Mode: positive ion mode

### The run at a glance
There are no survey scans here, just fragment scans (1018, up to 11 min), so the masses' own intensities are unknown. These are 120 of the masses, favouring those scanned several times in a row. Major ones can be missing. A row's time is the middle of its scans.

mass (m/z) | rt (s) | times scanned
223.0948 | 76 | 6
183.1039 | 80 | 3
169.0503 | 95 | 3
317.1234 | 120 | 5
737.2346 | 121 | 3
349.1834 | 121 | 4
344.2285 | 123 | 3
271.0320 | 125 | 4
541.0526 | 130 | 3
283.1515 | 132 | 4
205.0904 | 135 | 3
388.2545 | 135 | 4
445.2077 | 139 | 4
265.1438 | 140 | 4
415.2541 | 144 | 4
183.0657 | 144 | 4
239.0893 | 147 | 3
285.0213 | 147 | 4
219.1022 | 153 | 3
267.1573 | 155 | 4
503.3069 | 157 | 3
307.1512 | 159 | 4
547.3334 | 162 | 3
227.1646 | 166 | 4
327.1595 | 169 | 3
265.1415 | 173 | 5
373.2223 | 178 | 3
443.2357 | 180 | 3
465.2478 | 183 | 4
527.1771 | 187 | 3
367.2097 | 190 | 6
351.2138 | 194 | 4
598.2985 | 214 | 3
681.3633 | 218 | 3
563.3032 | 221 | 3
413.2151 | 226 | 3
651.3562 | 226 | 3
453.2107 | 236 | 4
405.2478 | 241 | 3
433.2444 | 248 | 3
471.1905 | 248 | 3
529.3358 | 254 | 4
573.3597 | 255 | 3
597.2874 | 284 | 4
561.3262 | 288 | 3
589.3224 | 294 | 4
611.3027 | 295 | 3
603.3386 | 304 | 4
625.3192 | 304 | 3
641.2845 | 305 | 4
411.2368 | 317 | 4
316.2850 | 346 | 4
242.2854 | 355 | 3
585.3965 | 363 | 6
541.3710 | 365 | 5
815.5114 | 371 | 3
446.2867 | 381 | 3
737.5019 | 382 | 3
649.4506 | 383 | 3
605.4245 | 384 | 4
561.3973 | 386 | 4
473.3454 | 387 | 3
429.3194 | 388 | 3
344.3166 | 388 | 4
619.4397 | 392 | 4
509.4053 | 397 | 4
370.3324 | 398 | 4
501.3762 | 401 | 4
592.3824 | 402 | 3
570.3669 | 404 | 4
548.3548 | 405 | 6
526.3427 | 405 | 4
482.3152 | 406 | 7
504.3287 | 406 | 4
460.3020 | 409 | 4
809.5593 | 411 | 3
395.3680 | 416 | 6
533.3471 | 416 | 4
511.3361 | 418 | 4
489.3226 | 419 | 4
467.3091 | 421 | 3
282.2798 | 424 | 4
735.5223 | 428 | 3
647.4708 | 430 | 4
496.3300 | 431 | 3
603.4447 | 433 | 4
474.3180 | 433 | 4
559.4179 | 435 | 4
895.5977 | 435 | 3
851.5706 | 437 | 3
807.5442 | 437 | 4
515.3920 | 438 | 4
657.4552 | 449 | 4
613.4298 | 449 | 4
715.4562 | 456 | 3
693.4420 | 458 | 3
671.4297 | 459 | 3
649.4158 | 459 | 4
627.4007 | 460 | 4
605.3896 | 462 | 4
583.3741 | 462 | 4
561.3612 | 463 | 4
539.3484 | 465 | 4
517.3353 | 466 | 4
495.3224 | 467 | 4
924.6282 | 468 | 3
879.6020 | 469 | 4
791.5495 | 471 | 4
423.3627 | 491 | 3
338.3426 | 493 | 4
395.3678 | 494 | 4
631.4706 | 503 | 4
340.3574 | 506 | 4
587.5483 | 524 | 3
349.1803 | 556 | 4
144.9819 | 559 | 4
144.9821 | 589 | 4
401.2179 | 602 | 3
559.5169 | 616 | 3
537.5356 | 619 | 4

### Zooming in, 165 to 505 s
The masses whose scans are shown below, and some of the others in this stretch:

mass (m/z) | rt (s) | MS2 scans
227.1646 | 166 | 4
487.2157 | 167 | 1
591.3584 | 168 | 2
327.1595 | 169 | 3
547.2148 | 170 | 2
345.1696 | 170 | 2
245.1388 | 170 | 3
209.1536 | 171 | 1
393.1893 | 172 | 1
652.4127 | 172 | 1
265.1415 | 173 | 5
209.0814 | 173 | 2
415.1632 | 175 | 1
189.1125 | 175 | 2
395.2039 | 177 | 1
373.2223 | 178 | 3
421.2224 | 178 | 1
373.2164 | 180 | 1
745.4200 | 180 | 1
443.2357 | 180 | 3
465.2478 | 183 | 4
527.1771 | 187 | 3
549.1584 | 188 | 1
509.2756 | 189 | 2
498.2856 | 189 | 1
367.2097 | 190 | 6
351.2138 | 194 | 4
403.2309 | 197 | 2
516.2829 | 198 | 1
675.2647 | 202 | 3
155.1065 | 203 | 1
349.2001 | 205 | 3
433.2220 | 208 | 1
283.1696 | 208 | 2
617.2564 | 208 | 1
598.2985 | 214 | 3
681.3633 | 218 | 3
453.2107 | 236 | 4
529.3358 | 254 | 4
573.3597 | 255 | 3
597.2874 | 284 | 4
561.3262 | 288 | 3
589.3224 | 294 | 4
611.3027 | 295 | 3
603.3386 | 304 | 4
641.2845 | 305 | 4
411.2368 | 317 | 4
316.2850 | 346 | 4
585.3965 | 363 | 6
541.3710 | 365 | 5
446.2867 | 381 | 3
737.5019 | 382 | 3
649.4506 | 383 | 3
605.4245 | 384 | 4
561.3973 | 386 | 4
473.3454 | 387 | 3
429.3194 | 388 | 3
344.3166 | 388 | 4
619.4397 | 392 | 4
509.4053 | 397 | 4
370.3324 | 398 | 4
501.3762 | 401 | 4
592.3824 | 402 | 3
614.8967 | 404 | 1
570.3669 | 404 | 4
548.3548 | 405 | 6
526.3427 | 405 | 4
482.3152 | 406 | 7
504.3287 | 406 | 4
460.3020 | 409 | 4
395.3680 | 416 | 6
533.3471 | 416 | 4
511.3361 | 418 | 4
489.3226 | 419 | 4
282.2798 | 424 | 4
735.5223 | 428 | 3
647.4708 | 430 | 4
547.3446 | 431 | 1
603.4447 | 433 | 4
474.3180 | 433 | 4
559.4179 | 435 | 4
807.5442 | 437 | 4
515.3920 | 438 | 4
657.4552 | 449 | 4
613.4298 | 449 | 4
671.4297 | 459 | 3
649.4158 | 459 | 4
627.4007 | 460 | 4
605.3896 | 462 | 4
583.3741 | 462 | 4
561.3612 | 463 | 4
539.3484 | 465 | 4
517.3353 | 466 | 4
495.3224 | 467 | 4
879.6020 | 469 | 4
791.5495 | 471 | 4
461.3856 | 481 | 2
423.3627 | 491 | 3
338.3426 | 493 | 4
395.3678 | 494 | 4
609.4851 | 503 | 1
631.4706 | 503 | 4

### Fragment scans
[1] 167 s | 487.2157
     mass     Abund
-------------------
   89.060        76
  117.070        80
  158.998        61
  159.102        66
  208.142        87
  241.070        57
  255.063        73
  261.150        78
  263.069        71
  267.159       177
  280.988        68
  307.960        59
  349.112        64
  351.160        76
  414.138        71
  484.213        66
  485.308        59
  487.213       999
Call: Ion formula probably C21H36NaO11+. This ion alone may not settle the call.

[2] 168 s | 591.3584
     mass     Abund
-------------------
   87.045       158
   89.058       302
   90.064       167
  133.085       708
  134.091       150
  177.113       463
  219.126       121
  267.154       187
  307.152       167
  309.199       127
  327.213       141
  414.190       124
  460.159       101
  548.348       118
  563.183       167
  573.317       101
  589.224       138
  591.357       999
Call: [M+H]+ of C26H54O14, probably HO-PEG13-OH, OCCOCCOCCOCCOCCOCCOCCOCCOCCOCCOCCOCCOCCO.

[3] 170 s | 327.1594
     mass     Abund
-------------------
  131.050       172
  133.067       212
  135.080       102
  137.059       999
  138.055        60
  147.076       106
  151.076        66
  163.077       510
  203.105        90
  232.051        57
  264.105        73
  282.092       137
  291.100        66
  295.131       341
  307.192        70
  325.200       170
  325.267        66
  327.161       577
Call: Fragments with one fitting formula: 147.076 C5H11N2O3+, 138.055 C7H8NO2+. No formula scored well. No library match.

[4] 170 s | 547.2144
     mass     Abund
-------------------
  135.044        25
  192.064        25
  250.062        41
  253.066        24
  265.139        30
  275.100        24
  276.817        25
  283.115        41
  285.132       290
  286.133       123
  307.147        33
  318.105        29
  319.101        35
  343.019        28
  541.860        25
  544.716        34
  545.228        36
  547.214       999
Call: Ion formula probably C26H36NaO11+. This scan alone may not settle the call. Estimated probability 0.83.
Peak assignments:
m/z 135.044 C8H7O2+
m/z 250.062 C16H10O3+•
m/z 265.139 C13H22NaO4+
m/z 283.115 C12H20NaO6+
m/z 285.132 C14H21O6+
m/z 547.214 C26H36NaO11+ precursor

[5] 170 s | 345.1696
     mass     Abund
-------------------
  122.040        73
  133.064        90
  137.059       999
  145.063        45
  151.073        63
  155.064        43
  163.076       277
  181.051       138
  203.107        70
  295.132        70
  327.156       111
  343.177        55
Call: The ion is C20H25O5+. This scan alone may not settle the call. Estimated probability 0.98.
Ranked candidates:
0.23 Secoisolariciresinol, COc1cc(CC(CO)C(CO)Cc2ccc(O)c(OC)c2)ccc1O as [M+H-H2O]+
0.03 3,4-Divanillyltetrahydrofuran, COc1cc(CC2COCC2Cc2ccc(O)c(OC)c2)ccc1O as [M+H]+
0.74 other
Peak assignments:
m/z 133.064 C9H9O+
m/z 137.059 C8H9O2+
m/z 163.076 C10H11O2+ loss of C10H14O3
m/z 203.107 C13H15O2+ loss of C7H10O3
m/z 295.132 C19H19O3+

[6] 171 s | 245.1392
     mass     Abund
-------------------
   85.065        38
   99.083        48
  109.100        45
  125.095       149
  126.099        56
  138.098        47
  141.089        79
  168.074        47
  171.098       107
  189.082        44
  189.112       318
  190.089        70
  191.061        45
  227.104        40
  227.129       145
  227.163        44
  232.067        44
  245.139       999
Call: The ion is C12H21O5+. This scan alone may not settle the call.

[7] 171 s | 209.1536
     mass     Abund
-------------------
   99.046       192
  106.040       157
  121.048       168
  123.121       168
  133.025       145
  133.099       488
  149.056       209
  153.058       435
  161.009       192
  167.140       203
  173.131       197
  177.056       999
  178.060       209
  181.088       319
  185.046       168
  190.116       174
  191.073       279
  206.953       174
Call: Ion formula probably C13H21O2+.

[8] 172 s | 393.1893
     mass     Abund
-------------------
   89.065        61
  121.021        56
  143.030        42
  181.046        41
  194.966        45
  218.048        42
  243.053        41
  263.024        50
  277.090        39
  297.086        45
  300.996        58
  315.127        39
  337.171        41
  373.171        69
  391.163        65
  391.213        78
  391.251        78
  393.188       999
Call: The ion is C19H30NaO7+. This ion alone may not settle the call.

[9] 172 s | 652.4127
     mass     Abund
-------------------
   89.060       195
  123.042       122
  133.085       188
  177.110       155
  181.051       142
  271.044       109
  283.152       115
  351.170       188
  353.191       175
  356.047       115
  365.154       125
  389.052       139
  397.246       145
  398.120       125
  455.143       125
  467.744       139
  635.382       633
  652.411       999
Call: The ion is C28H62NO15+. This scan alone may not settle the call.

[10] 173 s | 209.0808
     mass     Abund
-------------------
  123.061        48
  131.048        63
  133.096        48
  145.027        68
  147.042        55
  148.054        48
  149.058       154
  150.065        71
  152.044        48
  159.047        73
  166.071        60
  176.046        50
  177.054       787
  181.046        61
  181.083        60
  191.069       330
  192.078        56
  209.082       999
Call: C11H13O4+; most likely C11H12O4 as [M+H]+. No structure assigned. This scan alone may not settle the call. Estimated probability 0.91.
Ranked candidates for C11H12O4 [M+H]+:
0.13 Sinapaldehyde, COc1cc(C=CC=O)cc(OC)c1O
0.87 other
Peak assignments:
m/z 131.048 C9H7O+ loss of C2H6O3
m/z 149.058 C9H9O2+ loss of C2H4O2
m/z 177.054 C10H9O3+ loss of CH4O
m/z 209.082 C11H13O4+ precursor

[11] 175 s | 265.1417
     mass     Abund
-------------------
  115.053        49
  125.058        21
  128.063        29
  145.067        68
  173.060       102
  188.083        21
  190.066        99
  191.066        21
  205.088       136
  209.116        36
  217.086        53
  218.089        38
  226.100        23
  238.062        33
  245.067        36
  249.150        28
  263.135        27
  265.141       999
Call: Ion formula probably C13H22NaO4+. This scan alone may not settle the call.

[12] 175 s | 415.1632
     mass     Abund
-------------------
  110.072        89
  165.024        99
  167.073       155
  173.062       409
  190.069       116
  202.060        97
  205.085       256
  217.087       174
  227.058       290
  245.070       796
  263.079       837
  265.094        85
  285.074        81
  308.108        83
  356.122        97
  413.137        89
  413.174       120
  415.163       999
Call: Ion formula probably C23H24N2NaO4+. Estimated probability 0.53.
Peak assignments:
m/z 167.073 C12H9N+•
m/z 202.060 C10H11NaO3+•
m/z 205.085 C12H13O3+
m/z 217.087 C14H12NNa+•
m/z 227.058 C14H8N2Na+ loss of C9H16O4
m/z 245.070 C16H9N2O+ loss of C7H15NaO3
m/z 263.079 C14H12N2NaO2+ loss of C9H12O2
m/z 265.094 C14H14N2NaO2+ loss of C9H10O2
m/z 308.108 C22H14NO+
m/z 415.163 C23H24N2NaO4+ precursor

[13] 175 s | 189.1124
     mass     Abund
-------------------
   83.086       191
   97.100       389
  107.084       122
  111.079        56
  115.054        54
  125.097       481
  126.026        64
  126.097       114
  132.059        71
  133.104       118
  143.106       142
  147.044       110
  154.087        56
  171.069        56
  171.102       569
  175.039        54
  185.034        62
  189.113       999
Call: The ion is C9H17O4+. This scan alone may not settle the call.

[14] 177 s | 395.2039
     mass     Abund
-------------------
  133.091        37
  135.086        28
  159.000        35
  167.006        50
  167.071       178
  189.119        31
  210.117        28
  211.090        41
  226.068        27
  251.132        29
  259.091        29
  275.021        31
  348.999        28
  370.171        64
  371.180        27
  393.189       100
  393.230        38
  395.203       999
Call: No formula scored well. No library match.

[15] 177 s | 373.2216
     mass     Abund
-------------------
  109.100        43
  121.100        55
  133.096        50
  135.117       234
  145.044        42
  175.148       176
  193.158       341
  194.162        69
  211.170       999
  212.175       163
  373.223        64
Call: [M+H]+ of C19H32O7; a weak lead is CC1=C(CCC(C)OC2OC(CO)C(O)C(O)C2O)C(C)(C)CC(=O)C1 or something close to it. Estimated probability 0.54.
Peak assignments:
m/z 109.100 C8H13+
m/z 121.100 C9H13+
m/z 135.117 C10H15+
m/z 175.148 C13H19+ loss of C6H14O7
m/z 193.158 C13H21O+ loss of C6H12O6
m/z 211.170 C13H23O2+ loss of C6H10O5
m/z 373.223 C19H33O7+ precursor

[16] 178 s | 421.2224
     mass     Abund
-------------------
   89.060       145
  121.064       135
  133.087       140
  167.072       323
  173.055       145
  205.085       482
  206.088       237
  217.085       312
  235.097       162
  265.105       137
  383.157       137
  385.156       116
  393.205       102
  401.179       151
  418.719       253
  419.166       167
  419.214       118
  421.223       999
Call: Fragments with one fitting formula: 173.055 C6H9N2O4+, 89.060 C4H9O2+. Commonly read as 89.060 (polyethylene glycol unit), though other structures fit. No formula scored well. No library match.

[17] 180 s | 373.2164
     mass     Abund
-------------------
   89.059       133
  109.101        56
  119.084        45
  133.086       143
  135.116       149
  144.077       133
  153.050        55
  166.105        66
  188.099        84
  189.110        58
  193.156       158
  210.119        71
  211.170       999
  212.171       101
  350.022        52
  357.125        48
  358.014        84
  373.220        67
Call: Fragments with one fitting formula: 135.116 C10H15+, 109.101 C8H13+, 89.059 C4H9O2+. No formula scored well. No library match.

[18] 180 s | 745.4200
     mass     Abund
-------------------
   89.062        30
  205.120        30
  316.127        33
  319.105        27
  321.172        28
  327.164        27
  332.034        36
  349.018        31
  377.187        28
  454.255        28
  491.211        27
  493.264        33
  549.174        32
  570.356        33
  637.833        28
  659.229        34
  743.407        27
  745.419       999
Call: Ion formula probably C32H66NaO17+. This scan alone may not settle the call.

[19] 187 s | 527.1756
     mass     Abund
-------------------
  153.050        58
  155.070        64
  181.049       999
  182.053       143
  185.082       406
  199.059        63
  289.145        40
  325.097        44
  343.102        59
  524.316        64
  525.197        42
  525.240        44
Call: C24H31O13+; most likely C24H30O13 as [M+H]+. No structure assigned. This scan alone may not settle the call. Estimated probability 0.78.
Ranked candidates for C24H30O13 [M+H]+:
0.19 COc1cc(C(=O)OCC2OC(Oc3cc(OC)c(OC)c(OC)c3)C(O)C(O)C2O)cc(OC)c1O
0.03 COc1cc(OC)c(OC2OC(COC(=O)c3cc(OC)c(O)c(OC)c3)C(O)C(O)C2O)c(OC)c1 (in silico)
0.78 other
Peak assignments:
m/z 155.070 C8H11O3+
m/z 181.049 C9H9O4+
m/z 199.059 C9H11O5+
m/z 343.102 C15H19O9+ loss of C9H12O4

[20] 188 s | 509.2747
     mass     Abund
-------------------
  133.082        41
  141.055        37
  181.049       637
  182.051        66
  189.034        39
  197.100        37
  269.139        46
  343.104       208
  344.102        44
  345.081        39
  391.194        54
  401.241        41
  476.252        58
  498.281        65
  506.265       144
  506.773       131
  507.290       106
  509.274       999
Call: Ion formula probably C27H41O9+.

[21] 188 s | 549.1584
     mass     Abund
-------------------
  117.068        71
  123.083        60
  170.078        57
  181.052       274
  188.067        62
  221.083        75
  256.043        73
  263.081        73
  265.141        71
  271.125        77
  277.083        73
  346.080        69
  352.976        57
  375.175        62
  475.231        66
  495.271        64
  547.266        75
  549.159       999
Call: Elutes with scan 19, and the two masses fit one molecule, C24H30O13, as [M+H]+ there and [M+Na]+ here. The ion is then C24H30NaO13+.

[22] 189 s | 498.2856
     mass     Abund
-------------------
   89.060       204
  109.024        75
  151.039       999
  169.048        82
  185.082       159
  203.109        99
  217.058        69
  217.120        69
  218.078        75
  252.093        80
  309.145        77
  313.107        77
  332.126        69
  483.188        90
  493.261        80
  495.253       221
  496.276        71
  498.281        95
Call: Ion formula probably C29H40NO6+. Estimated probability 0.57.
Peak assignments:
m/z 151.039 C8H7O3+
m/z 313.107 C18H17O5+ loss of C11H23NO
m/z 498.281 C29H40NO6+ precursor

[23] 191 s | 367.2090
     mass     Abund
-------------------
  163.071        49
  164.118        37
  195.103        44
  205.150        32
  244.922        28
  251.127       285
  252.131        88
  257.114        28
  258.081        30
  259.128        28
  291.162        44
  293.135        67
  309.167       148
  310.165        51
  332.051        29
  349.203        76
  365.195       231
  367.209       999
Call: The ion is C18H32NaO6+. This scan alone may not settle the call.

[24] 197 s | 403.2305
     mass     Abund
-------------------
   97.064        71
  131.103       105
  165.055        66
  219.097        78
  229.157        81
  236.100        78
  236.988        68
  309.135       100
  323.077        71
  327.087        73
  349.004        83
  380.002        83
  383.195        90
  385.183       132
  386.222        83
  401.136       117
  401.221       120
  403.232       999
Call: C24H35O3S+; most likely C24H34O3S as [M+H]+. No structure assigned.

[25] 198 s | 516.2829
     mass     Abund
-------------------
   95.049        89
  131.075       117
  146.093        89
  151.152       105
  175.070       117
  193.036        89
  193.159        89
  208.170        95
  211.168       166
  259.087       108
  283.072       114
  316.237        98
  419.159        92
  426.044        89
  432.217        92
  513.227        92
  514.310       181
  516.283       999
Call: Ion formula probably C22H46NO10S+. This scan alone may not settle the call.

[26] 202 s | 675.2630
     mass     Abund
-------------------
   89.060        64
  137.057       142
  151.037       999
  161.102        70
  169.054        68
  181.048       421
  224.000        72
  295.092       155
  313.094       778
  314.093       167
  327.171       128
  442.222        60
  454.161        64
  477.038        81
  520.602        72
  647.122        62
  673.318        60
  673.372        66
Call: The ion is C34H43O14+. This scan alone may not settle the call.

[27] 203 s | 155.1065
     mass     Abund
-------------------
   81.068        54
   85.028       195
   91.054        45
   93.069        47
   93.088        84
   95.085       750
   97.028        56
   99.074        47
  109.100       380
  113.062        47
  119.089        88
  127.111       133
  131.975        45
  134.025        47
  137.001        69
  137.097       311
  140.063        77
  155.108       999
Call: C9H15O2+; most likely C9H14O2 as [M+H]+. No structure assigned. This scan alone may not settle the call. Estimated probability 0.93.
Peak assignments:
m/z 85.028 C4H5O2+ loss of C5H10
m/z 91.054 C7H7+
m/z 93.069 C7H9+ loss of C2H6O2
m/z 95.085 C7H11+ loss of C2H4O2
m/z 97.028 C5H5O2+ loss of C4H10
m/z 109.100 C8H13+ loss of CH2O2
m/z 127.111 C8H15O+ loss of CO
m/z 155.108 C9H15O2+ precursor

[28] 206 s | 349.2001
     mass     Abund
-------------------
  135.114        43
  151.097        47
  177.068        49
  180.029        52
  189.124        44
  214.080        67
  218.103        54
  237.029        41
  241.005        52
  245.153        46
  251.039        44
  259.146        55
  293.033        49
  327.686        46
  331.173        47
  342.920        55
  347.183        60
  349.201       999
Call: Ion formula probably C20H29O5+. This scan alone may not settle the call.

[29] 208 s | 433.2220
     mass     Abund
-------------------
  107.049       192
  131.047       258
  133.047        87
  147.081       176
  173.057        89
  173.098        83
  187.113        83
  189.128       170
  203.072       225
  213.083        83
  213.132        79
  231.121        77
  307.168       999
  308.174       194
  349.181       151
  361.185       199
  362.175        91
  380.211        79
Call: C24H33O7+; most likely C24H32O7 as [M+H]+. No structure assigned. This scan alone may not settle the call. Estimated probability 0.77.
Peak assignments:
m/z 107.049 C7H7O+
m/z 189.128 C13H17O+
m/z 231.121 C11H19O5+
m/z 307.168 C21H23O2+

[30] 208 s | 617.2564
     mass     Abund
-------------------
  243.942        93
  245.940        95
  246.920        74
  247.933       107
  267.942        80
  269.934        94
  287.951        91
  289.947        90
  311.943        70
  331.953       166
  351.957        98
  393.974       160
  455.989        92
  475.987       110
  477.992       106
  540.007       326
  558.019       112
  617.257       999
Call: Ion formula probably C30H42NaO12+. This scan alone may not settle the call. Some main peaks are unassigned, so the spectrum may be mixed.

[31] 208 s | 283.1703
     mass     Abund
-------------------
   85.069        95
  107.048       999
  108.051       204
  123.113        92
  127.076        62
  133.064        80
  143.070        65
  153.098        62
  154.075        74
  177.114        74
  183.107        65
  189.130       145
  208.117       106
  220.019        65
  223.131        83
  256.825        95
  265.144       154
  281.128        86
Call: Ion formula probably C19H23O2+. This scan alone may not settle the call. Estimated probability 0.90.
Peak assignments:
m/z 107.048 C7H7O+ loss of C12H16O
m/z 127.076 C7H11O2+ loss of C12H12
m/z 133.064 C9H9O+ loss of C10H14O

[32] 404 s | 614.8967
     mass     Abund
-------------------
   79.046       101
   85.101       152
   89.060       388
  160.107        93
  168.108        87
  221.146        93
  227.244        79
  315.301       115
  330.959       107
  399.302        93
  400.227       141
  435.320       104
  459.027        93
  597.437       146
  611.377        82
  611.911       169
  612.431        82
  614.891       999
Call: Fragments with one fitting formula: 160.107 C6H14N3O2+, 89.060 C4H9O2+, 85.101 C6H13+. Commonly read as 89.060 (polyethylene glycol unit), though other structures fit. No formula scored well. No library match.

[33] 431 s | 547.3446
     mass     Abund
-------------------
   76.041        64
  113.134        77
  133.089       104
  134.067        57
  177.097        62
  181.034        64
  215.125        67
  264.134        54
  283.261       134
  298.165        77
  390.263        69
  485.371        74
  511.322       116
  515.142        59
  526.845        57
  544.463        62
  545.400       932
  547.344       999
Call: Precursor loses 2 H2O to 511.322. No formula scored well. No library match.

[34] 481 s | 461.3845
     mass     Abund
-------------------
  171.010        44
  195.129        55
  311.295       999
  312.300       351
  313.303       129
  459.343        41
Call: Ranked ion formulas (unconfirmed): C27H49N4O2+ 0.09. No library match.

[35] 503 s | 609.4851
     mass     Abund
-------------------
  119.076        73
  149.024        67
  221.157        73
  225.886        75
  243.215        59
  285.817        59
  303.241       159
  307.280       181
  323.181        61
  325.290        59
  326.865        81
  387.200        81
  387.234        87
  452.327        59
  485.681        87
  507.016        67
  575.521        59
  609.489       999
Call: No formula scored well. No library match.

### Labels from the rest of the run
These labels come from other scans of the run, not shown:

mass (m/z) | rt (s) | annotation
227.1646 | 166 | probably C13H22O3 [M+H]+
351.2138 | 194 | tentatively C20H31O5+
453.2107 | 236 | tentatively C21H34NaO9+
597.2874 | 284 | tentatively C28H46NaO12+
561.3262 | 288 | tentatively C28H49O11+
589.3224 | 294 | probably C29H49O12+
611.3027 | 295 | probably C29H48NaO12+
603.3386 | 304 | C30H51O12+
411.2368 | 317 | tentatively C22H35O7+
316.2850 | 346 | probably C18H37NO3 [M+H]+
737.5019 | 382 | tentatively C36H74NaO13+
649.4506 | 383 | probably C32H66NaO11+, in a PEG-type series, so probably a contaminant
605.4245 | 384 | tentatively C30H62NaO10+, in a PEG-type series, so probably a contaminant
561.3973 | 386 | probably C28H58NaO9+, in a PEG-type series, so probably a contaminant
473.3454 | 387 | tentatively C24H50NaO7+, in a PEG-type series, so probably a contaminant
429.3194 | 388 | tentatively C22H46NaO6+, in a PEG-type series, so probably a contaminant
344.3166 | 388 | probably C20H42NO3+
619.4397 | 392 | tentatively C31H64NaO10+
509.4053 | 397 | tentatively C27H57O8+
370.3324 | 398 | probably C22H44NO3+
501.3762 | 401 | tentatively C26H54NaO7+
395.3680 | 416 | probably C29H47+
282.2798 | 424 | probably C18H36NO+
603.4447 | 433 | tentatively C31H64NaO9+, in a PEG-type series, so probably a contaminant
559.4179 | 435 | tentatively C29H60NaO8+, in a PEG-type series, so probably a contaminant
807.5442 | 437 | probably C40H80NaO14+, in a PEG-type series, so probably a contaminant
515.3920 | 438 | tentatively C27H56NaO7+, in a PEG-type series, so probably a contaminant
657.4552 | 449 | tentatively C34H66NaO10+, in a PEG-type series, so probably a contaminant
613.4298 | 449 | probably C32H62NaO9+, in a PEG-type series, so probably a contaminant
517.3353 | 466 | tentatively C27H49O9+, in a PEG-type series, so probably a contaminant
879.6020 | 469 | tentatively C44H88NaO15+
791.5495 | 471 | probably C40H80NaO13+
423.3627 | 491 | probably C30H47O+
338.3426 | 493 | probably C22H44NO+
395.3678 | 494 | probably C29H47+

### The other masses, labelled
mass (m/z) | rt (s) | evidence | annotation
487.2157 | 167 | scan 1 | tentatively C21H36NaO11+
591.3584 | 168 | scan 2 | likely HO-PEG13-OH, C26H54O14 [M+H]+, usually a lab contaminant
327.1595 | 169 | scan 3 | unknown
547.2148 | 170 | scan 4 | tentatively C26H36NaO11+
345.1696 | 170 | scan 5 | probably C20H25O5+
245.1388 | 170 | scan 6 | probably C12H21O5+
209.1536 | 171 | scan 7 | tentatively C13H21O2+
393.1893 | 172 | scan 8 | probably C19H30NaO7+
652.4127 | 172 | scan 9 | probably C28H62NO15+
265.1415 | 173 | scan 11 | tentatively C13H22NaO4+
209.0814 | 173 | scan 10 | probably C11H12O4 [M+H]+
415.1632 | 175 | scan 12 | tentatively C23H24N2NaO4+
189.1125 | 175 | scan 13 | probably C9H17O4+
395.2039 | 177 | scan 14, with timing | probably [M+Na]+ of the molecule that gives 373.2223 (C19H32O7)
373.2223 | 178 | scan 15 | tentatively CC1=C(CCC(C)OC2OC(CO)C(O)C(O)C2O)C(C)(C)CC(=O)C1 or an isomer, C19H32O7 [M+H]+
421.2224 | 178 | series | likely an ethoxylated polymer, in a series 44.026 Da apart in neutral mass
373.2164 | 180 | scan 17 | unknown
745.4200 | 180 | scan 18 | tentatively C32H66NaO17+
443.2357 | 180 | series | likely an ethoxylated polymer, in a series 44.026 Da apart in neutral mass
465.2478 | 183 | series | likely an ethoxylated polymer, in a series 44.026 Da apart in neutral mass
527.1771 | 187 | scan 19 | probably C24H30O13 [M+H]+
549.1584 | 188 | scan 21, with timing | probably [M+Na]+ of the molecule that gives 527.1771 (C24H30O13)
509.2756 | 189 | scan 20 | tentatively C27H41O9+, in a PEG-type series, so probably a contaminant
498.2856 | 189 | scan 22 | tentatively C29H40NO6+
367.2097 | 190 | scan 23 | probably C18H32NaO6+
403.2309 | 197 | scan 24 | probably C24H34O3S [M+H]+
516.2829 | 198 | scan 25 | tentatively C22H46NO10S+
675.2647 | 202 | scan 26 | probably C34H43O14+
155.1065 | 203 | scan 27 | probably C9H14O2 [M+H]+
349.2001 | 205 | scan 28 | tentatively C20H29O5+
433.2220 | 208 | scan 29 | probably C24H32O7 [M+H]+
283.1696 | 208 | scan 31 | tentatively C19H23O2+
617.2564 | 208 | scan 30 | tentatively C30H42NaO12+ (the spectrum may be mixed)
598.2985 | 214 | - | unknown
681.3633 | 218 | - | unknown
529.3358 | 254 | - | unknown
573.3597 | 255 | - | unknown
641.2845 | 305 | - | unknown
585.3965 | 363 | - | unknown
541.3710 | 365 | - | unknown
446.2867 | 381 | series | likely an ethoxylated polymer, in a series 44.026 Da apart in neutral mass
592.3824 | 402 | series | likely an ethoxylated polymer, in a series 44.026 Da apart in neutral mass
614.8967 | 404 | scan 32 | unknown
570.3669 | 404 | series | likely an ethoxylated polymer, in a series 44.026 Da apart in neutral mass
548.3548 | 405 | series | likely an ethoxylated polymer, in a series 44.026 Da apart in neutral mass
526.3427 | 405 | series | likely an ethoxylated polymer, in a series 44.026 Da apart in neutral mass
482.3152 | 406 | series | likely an ethoxylated polymer, in a series 44.026 Da apart in neutral mass
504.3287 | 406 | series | likely an ethoxylated polymer, in a series 44.026 Da apart in neutral mass
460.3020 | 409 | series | likely an ethoxylated polymer, in a series 44.026 Da apart in neutral mass
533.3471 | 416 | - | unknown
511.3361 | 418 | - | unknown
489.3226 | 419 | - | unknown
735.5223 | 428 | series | likely an ethoxylated polymer, in a series 44.026 Da apart in neutral mass
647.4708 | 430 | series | likely an ethoxylated polymer, in a series 44.026 Da apart in neutral mass
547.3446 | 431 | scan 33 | unknown
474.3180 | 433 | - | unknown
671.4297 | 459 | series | likely an ethoxylated polymer, in a series 44.026 Da apart in neutral mass
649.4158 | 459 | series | likely an ethoxylated polymer, in a series 44.026 Da apart in neutral mass
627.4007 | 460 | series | likely an ethoxylated polymer, in a series 44.026 Da apart in neutral mass
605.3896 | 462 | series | likely an ethoxylated polymer, in a series 44.026 Da apart in neutral mass
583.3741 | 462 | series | likely an ethoxylated polymer, in a series 44.026 Da apart in neutral mass
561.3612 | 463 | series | likely an ethoxylated polymer, in a series 44.026 Da apart in neutral mass
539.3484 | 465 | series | likely an ethoxylated polymer, in a series 44.026 Da apart in neutral mass
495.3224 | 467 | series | likely an ethoxylated polymer, in a series 44.026 Da apart in neutral mass
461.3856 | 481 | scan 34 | unknown
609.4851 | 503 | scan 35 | unknown
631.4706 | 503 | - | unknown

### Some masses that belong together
- At 178 s, 2 masses probably come from one molecule, tentatively CC1=C(CCC(C)OC2OC(CO)C(O)C(O)C2O)C(C)(C)CC(=O)C1 or an isomer (C19H32O7): 373.2223 [M+H]+ and 395.2039 [M+Na]+.
- At 187 s, 2 masses probably come from one molecule, C24H30O13: 527.1771 [M+H]+ and 549.1584 [M+Na]+.